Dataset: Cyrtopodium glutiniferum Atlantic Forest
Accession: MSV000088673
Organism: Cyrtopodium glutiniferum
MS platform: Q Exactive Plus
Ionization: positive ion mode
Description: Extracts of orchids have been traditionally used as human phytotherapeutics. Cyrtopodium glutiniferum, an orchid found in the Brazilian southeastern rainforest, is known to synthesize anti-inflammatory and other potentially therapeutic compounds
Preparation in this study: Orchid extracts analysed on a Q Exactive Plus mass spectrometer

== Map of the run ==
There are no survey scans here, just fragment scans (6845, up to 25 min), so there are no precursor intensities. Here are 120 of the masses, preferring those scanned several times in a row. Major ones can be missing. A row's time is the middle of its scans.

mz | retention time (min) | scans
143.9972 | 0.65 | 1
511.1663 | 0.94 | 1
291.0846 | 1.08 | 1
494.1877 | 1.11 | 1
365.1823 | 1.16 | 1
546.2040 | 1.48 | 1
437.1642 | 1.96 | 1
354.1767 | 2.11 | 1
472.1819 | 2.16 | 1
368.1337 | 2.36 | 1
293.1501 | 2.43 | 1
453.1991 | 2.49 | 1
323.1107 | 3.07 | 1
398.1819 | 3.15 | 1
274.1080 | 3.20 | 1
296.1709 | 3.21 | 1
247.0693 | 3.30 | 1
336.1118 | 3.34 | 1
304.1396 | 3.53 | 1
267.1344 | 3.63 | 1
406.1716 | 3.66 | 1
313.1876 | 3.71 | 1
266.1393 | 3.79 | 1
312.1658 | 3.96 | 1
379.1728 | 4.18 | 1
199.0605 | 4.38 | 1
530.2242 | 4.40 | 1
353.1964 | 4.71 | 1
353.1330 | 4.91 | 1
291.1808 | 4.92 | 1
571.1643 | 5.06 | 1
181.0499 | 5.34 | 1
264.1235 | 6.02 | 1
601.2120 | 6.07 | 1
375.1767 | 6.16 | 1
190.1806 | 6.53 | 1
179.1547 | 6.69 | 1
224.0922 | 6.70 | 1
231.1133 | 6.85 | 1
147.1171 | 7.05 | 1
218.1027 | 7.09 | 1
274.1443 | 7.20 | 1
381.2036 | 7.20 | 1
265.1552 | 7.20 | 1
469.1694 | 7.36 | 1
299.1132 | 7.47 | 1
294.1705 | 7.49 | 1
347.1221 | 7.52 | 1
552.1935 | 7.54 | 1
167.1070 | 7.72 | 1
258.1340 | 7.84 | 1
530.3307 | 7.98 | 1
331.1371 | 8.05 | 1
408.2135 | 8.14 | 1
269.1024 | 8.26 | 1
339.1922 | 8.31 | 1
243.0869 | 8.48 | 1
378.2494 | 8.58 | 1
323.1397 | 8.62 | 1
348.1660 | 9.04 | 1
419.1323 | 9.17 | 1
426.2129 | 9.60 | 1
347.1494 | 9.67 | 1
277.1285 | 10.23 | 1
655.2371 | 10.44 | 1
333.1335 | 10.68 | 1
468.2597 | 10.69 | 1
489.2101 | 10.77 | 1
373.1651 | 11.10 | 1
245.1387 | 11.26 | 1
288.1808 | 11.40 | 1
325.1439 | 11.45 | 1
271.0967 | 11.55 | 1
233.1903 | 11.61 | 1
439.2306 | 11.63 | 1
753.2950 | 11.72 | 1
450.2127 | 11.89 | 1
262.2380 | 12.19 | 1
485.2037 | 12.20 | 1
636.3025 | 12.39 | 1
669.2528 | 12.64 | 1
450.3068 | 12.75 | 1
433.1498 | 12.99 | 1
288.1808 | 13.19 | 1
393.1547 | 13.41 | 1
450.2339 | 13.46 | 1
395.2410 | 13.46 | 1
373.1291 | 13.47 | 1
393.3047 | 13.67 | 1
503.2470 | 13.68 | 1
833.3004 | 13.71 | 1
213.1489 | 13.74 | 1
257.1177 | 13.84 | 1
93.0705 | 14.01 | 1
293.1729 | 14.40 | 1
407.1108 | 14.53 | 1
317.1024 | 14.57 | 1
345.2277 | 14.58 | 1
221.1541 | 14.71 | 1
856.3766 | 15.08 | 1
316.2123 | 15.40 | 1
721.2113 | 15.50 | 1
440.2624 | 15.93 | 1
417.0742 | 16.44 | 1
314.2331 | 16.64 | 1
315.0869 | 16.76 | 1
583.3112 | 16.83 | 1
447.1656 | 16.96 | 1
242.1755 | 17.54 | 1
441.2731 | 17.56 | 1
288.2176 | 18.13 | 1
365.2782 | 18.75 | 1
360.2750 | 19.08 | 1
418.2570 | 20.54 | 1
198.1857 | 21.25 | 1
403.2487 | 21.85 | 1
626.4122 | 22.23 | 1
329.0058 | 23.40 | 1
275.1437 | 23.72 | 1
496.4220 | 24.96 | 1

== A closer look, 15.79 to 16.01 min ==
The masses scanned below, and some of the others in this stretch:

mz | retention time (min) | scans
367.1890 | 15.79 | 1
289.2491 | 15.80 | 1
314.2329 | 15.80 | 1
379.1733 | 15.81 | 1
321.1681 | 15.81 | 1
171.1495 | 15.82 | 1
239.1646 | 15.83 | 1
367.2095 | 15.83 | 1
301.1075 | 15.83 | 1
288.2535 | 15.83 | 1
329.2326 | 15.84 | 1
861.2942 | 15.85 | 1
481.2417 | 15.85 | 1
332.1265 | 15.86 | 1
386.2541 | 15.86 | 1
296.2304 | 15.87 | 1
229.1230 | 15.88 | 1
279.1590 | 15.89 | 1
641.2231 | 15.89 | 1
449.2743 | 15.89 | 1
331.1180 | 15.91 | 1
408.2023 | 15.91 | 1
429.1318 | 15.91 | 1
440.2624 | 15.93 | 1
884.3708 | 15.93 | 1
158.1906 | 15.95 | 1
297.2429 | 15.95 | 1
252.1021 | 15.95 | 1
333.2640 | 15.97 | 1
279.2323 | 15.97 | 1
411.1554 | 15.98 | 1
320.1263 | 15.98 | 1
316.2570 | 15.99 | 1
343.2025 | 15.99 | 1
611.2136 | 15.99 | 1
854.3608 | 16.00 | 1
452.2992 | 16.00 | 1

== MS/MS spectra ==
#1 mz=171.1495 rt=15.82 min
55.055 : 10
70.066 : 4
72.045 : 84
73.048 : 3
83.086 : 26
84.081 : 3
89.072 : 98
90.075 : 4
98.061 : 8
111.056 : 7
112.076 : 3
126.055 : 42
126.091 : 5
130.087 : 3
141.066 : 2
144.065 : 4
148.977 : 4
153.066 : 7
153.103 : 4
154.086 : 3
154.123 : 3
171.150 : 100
Ion C9H19N2O+, likely [M+H]+ of C9H18N2O; structure open. Estimated probability 0.95.
Candidates for C9H18N2O [M+H]+, with the chance of each:
3-Cyclohexyl-1,1-dimethylurea, CN(C)C(=O)NC1CCCCC1 20%
other 80%
Peaks:
55.055: C4H7+
70.066: C4H8N+
72.045: C3H6NO+ (C6H13N lost)
83.086: C6H11+ (C3H8N2O lost)
89.072: C3H9N2O+ (C6H10 lost)
98.061: C5H8NO+ (C4H11N lost)
126.091: C7H12NO+ (C2H7N lost)
171.150: precursor

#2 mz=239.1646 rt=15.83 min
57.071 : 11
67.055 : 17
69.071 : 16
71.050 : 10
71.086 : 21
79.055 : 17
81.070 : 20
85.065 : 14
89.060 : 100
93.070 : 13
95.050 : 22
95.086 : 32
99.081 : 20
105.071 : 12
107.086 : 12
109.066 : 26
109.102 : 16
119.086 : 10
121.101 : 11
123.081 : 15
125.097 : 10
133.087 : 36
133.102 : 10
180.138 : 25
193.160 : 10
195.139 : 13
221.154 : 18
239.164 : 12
Ion formula C14H23O3+; adduct and structure open. Estimated probability 0.98.
Peaks:
57.071: C4H9+
67.055: C5H7+
69.071: C5H9+
71.050: C4H7O+
71.086: C5H11+
79.055: C6H7+
81.070: C6H9+
85.065: C5H9O+
93.070: C7H9+
95.050: C6H7O+
95.086: C7H11+
99.081: C6H11O+
105.071: C8H9+
107.086: C8H11+
109.066: C7H9O+
109.102: C8H13+
119.086: C9H11+
121.101: C9H13+
123.081: C8H11O+
125.097: C8H13O+
133.102: C10H13+
193.160: C13H21O+ (CH2O2 lost)
195.139: C12H19O2+ (C2H4O lost)
221.154: C14H21O2+ (H2O lost)
239.164: precursor

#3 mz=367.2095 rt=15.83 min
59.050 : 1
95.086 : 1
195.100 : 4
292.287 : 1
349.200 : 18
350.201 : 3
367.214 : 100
Formula candidates: C18H32NaO6+, score 0.31. Precursor loses H2O to 349.200.

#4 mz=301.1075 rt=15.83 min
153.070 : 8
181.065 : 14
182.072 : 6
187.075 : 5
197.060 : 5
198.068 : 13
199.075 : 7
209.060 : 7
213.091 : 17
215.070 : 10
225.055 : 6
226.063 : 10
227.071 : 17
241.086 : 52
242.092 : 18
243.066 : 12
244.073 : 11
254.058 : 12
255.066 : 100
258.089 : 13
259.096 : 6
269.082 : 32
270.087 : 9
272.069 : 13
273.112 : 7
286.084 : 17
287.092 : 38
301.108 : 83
Ion formula C17H17O5+; adduct and structure open. Estimated probability 1.00.
Peaks:
153.070: C12H9+
181.065: C13H9O+
187.075: C12H11O2+
197.060: C13H9O2+
198.068: C13H10O2+•
209.060: C14H9O2+ (C3H8O3 lost)
213.091: C14H13O2+ (C3H4O3 lost)
215.070: C13H11O3+ (C4H6O2 lost)
225.055: C14H9O3+ (C3H8O2 lost)
226.063: C14H10O3+•
227.071: C14H11O3+ (C3H6O2 lost)
241.086: C15H13O3+ (C2H4O2 lost)
243.066: C14H11O4+ (C3H6O lost)
254.058: C15H10O4+•
255.066: C15H11O4+ (C2H6O lost)
258.089: C15H14O4+•
269.082: C16H13O4+ (CH4O lost)
272.069: C15H12O5+•
286.084: C16H14O5+•
301.108: precursor

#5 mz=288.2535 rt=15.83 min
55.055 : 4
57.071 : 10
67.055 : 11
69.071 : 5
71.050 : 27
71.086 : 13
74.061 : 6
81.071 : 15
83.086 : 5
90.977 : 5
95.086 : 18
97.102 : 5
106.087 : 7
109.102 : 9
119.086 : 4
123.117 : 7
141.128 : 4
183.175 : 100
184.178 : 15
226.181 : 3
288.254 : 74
Ion formula C16H34NO3+; adduct and structure open. Estimated probability 1.00.
Peaks:
55.055: C4H7+
57.071: C4H9+
67.055: C5H7+
69.071: C5H9+
71.050: C4H7O+
71.086: C5H11+
74.061: C3H8NO+
81.071: C6H9+
83.086: C6H11+
95.086: C7H11+
97.102: C7H13+
106.087: C4H12NO2+
109.102: C8H13+
123.117: C9H15+
141.128: C9H17O+
183.175: C12H23O+
288.254: precursor

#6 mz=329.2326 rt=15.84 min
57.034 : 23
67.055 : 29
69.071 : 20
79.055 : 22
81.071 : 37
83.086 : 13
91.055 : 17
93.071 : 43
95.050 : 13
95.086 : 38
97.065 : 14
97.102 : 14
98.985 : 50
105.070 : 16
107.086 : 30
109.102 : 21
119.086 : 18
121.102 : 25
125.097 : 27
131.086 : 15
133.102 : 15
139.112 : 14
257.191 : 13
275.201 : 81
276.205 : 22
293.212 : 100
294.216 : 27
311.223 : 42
A weak lead: FA 18:2;O3, C18H32O5, [M+H]+. Estimated probability 0.55.
Peaks:
57.034: C3H5O+
67.055: C5H7+
69.071: C5H9+
79.055: C6H7+
81.071: C6H9+
83.086: C6H11+
91.055: C7H7+
93.071: C7H9+
95.050: C6H7O+
95.086: C7H11+
97.065: C6H9O+
97.102: C7H13+
105.070: C8H9+
107.086: C8H11+
109.102: C8H13+
119.086: C9H11+
121.102: C9H13+
125.097: C8H13O+
131.086: C10H11+
133.102: C10H13+
139.112: C9H15O+
257.191: C18H25O+
275.201: C18H27O2+ (3 H2O lost)
293.212: C18H29O3+ (2 H2O lost)
311.223: C18H31O4+ (H2O lost)

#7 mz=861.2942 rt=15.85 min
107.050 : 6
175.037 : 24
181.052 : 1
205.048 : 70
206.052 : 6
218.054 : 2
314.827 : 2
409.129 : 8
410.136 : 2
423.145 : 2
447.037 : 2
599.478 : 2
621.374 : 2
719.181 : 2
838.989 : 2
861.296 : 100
Best ion formula, uncertain: C43H50NaO17+. Estimated probability 0.65.
Candidates for C43H50O17 [M+Na]+, with the chance of each:
COc1cc(C(O)C(CO)Oc2c(OC)cc(C(O)C(CO)Oc3c(OC)cc(C4Oc5c(OC)cc(C=CC=O)cc5C4CO)cc3OC)cc2OC)cc(OC)c1O (in silico) 13%
other 87%
Peaks:
107.050: C7H7O+
175.037: C8H8NaO3+
205.048: C9H10NaO4+
861.296: precursor

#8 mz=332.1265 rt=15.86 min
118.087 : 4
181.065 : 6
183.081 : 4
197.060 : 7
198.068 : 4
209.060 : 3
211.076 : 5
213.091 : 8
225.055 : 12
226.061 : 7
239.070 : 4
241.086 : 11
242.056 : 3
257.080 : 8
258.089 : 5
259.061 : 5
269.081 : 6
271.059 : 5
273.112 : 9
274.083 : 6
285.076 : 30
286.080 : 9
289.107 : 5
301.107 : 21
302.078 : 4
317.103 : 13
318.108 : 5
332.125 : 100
Low-mass fragments fit 118.087 C5H12NO2+.

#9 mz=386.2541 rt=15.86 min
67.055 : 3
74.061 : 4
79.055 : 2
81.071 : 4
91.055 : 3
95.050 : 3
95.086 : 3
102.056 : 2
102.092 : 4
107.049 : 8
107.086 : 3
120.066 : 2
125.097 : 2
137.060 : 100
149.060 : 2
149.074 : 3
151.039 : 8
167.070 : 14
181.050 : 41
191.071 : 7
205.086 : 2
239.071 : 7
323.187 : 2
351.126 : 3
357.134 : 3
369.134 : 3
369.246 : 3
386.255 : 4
Best ion formula, uncertain: C20H36NO6+. Estimated probability 0.84.
Peaks:
81.071: C6H9+
107.049: C7H7O+
137.060: C8H9O2+
151.039: C8H7O3+
167.070: C9H11O3+
181.050: C9H9O4+
191.071: C11H11O3+
386.255: precursor

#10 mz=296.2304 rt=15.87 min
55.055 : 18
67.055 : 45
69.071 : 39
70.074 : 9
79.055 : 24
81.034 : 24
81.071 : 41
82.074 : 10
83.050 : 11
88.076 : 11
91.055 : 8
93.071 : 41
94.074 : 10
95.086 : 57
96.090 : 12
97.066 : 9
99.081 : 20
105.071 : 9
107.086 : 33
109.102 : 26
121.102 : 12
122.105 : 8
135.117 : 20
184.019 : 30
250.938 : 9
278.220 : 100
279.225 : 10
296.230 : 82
Ion formula C18H31O3+; adduct and structure open. What was isolated is the M+1 isotope of that ion. Estimated probability 0.98.

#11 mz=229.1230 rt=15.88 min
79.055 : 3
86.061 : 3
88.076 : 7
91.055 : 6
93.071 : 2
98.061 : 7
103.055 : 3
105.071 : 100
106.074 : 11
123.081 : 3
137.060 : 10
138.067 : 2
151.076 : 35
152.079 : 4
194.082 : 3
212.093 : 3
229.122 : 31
Ion C15H17O2+, likely [M+H]+ of C15H16O2; structure open. Estimated probability 0.99.
Candidates for C15H16O2 [M+H]+, with the chance of each:
COc1cc(O)cc(CCc2ccccc2)c1 29%
other 71%
Peaks:
91.055: C7H7+
105.071: C8H9+
137.060: C8H9O2+ (C7H8 lost)
151.076: C9H11O2+ (C6H6 lost)
229.122: precursor

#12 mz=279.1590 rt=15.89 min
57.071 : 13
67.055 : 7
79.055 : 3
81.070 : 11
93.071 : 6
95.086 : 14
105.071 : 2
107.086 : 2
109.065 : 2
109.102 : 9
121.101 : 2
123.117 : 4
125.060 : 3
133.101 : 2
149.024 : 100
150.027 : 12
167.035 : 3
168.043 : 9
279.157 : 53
Formula C16H22O4, ion [M+H]+. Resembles Dibutyl phthalate (CCCCOC(=O)c1ccccc1C(=O)OCCCC) but not peak for peak; possibly an isomer.
Peaks:
57.071: C4H9+
67.055: C5H7+
79.055: C6H7+
81.070: C6H9+
95.086: C7H11+
105.071: C8H9+
109.102: C8H13+
121.101: C9H13+
123.117: C9H15+
133.101: C10H13+
149.024: C8H5O3+
167.035: C8H7O4+
279.157: precursor

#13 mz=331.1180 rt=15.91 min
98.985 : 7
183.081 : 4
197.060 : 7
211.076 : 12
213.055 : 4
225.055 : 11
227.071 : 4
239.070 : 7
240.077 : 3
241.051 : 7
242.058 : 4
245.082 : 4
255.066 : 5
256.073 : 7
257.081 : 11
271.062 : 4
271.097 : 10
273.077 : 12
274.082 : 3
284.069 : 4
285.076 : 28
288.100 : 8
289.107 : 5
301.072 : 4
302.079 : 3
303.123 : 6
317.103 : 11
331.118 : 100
Ion formula C18H19O6+; adduct and structure open. Estimated probability 0.98.
Peaks:
183.081: C13H11O+
197.060: C13H9O2+
211.076: C14H11O2+
225.055: C14H9O3+
227.071: C14H11O3+
241.051: C14H9O4+ (C4H10O2 lost)
242.058: C14H10O4+•
245.082: C14H13O4+ (C4H6O2 lost)
255.066: C15H11O4+ (C3H8O2 lost)
257.081: C15H13O4+ (C3H6O2 lost)
271.062: C15H11O5+ (C3H8O lost)
271.097: C16H15O4+ (C2H4O2 lost)
273.077: C15H13O5+ (C3H6O lost)
284.069: C16H12O5+•
285.076: C16H13O5+ (C2H6O lost)
288.100: C16H16O5+•
301.072: C16H13O6+ (C2H6 lost)
317.103: C17H17O6+ (CH2 lost)
331.118: precursor

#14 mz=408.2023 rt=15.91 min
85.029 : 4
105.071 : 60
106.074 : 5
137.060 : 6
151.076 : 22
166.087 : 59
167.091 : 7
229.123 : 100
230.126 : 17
Ion formula C21H30NO7+; adduct and structure open. Estimated probability 0.99. Likely class: Stilbenes.
Peaks:
105.071: C8H9+
137.060: C8H9O2+
151.076: C9H11O2+
166.087: C9H12NO2+
229.123: C15H17O2+

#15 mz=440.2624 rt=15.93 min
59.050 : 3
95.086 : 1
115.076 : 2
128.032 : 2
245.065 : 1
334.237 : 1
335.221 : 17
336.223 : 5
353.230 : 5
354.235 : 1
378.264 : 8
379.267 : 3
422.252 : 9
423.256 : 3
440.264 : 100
Ion C21H39NNaO7+, likely [M+Na]+ of C21H39NO7; structure open. Estimated probability 0.99.
Peaks:
59.050: C3H7O+
115.076: C6H11O2+
128.032: C3H7NNaO3+
335.221: C18H32NaO4+
378.264: C20H37NNaO4+ (CH2O3 lost)
440.264: precursor

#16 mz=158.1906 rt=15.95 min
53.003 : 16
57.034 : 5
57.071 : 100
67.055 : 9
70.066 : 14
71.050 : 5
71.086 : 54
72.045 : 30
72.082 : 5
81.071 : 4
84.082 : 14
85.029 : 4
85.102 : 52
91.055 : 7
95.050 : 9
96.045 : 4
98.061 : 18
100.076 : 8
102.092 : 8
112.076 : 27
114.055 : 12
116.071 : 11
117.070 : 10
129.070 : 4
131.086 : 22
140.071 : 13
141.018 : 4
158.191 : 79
Ion formula C10H24N+; adduct and structure open. Estimated probability 1.00.
Peaks:
57.071: C4H9+
71.086: C5H11+ (C5H13N lost)
72.082: C4H10N+ (C6H14 lost)
85.102: C6H13+ (C4H11N lost)
158.191: precursor

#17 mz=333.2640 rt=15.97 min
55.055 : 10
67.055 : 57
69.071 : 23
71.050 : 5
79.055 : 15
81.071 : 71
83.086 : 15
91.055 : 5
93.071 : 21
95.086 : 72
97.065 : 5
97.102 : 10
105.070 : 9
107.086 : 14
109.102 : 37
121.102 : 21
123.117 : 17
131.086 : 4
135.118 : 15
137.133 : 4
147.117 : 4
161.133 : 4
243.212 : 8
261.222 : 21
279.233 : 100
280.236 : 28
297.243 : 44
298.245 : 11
Ion C18H37O5+, likely [M+H]+ of C18H36O5; structure open. Estimated probability 0.97. Likely class: Fatty Acyls.
Candidates for C18H36O5 [M+H]+, with the chance of each:
CCCCCC(O)C(O)CC(O)CCCCCCCCC(=O)O (in silico) 5%
9,10,13-trihydroxystearic acid, CCCCCC(O)CCC(O)C(O)CCCCCCCC(=O)O 4%
9,12,13-trihydroxyoctadecanoic acid, CCCCCC(O)C(O)CCC(O)CCCCCCCC(=O)O (in silico) 3%
other 88%
Peaks:
55.055: C4H7+
67.055: C5H7+
69.071: C5H9+
71.050: C4H7O+
79.055: C6H7+
81.071: C6H9+
83.086: C6H11+
91.055: C7H7+
93.071: C7H9+
95.086: C7H11+
97.065: C6H9O+
97.102: C7H13+
105.070: C8H9+
107.086: C8H11+
109.102: C8H13+
121.102: C9H13+
123.117: C9H15+
131.086: C10H11+
135.118: C10H15+
147.117: C11H15+
161.133: C12H17+
243.212: C18H27+
261.222: C18H29O+
279.233: C18H31O2+ (3 H2O lost)
297.243: C18H33O3+ (2 H2O lost)

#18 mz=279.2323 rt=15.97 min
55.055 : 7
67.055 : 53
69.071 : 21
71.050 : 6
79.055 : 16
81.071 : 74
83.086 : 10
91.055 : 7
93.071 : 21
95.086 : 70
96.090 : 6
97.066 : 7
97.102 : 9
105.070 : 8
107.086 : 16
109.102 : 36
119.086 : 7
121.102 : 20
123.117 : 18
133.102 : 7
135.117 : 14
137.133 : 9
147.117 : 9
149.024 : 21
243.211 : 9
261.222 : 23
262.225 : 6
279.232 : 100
Ion formula C18H31O2+; adduct and structure open. Estimated probability 1.00.
Peaks:
55.055: C4H7+
67.055: C5H7+
69.071: C5H9+
71.050: C4H7O+
79.055: C6H7+
81.071: C6H9+
83.086: C6H11+
91.055: C7H7+
93.071: C7H9+
95.086: C7H11+
97.066: C6H9O+
97.102: C7H13+
105.070: C8H9+
107.086: C8H11+
109.102: C8H13+
119.086: C9H11+
121.102: C9H13+
123.117: C9H15+
133.102: C10H13+
135.117: C10H15+
137.133: C10H17+
147.117: C11H15+
261.222: C18H29O+ (H2O lost)
279.232: precursor

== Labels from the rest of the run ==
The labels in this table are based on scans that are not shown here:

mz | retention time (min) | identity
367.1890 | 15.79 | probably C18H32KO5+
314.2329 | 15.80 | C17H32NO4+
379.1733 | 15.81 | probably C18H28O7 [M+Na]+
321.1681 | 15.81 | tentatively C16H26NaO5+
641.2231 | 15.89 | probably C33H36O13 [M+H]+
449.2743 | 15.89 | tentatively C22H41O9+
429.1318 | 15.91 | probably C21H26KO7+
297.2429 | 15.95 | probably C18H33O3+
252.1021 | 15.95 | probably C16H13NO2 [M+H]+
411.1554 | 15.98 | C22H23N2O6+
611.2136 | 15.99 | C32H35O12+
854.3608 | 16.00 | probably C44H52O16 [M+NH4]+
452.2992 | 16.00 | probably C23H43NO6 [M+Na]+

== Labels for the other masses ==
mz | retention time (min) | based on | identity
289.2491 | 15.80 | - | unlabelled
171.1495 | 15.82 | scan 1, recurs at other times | probably C9H18N2O [M+H]+ (perhaps background, or a peak's tail)
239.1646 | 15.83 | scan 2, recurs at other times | C14H23O3+ (perhaps background, or a peak's tail)
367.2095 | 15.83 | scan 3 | unlabelled
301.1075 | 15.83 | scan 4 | C17H17O5+
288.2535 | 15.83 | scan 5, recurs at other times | C16H34NO3+ (perhaps background, or a peak's tail)
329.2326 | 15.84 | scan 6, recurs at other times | tentatively FA 18:2;O3, C18H32O5 [M+H]+ (perhaps background, or a peak's tail)
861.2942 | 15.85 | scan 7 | tentatively C43H50NaO17+
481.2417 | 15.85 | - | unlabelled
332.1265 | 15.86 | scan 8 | unlabelled
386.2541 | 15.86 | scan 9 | tentatively C20H36NO6+
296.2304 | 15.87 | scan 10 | perhaps an isotope peak of C18H31O3+
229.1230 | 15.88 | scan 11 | probably C15H16O2 [M+H]+
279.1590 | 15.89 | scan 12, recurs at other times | tentatively Dibutyl phthalate or an isomer, C16H22O4 [M+H]+, usually a lab contaminant (perhaps background, or a peak's tail)
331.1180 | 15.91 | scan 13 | C18H19O6+
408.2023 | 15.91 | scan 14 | C21H30NO7+
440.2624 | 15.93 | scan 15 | probably C21H39NO7 [M+Na]+
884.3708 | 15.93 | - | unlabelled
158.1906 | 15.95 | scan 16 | C10H24N+
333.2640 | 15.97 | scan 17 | probably C18H36O5 [M+H]+
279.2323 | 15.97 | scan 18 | C18H31O2+
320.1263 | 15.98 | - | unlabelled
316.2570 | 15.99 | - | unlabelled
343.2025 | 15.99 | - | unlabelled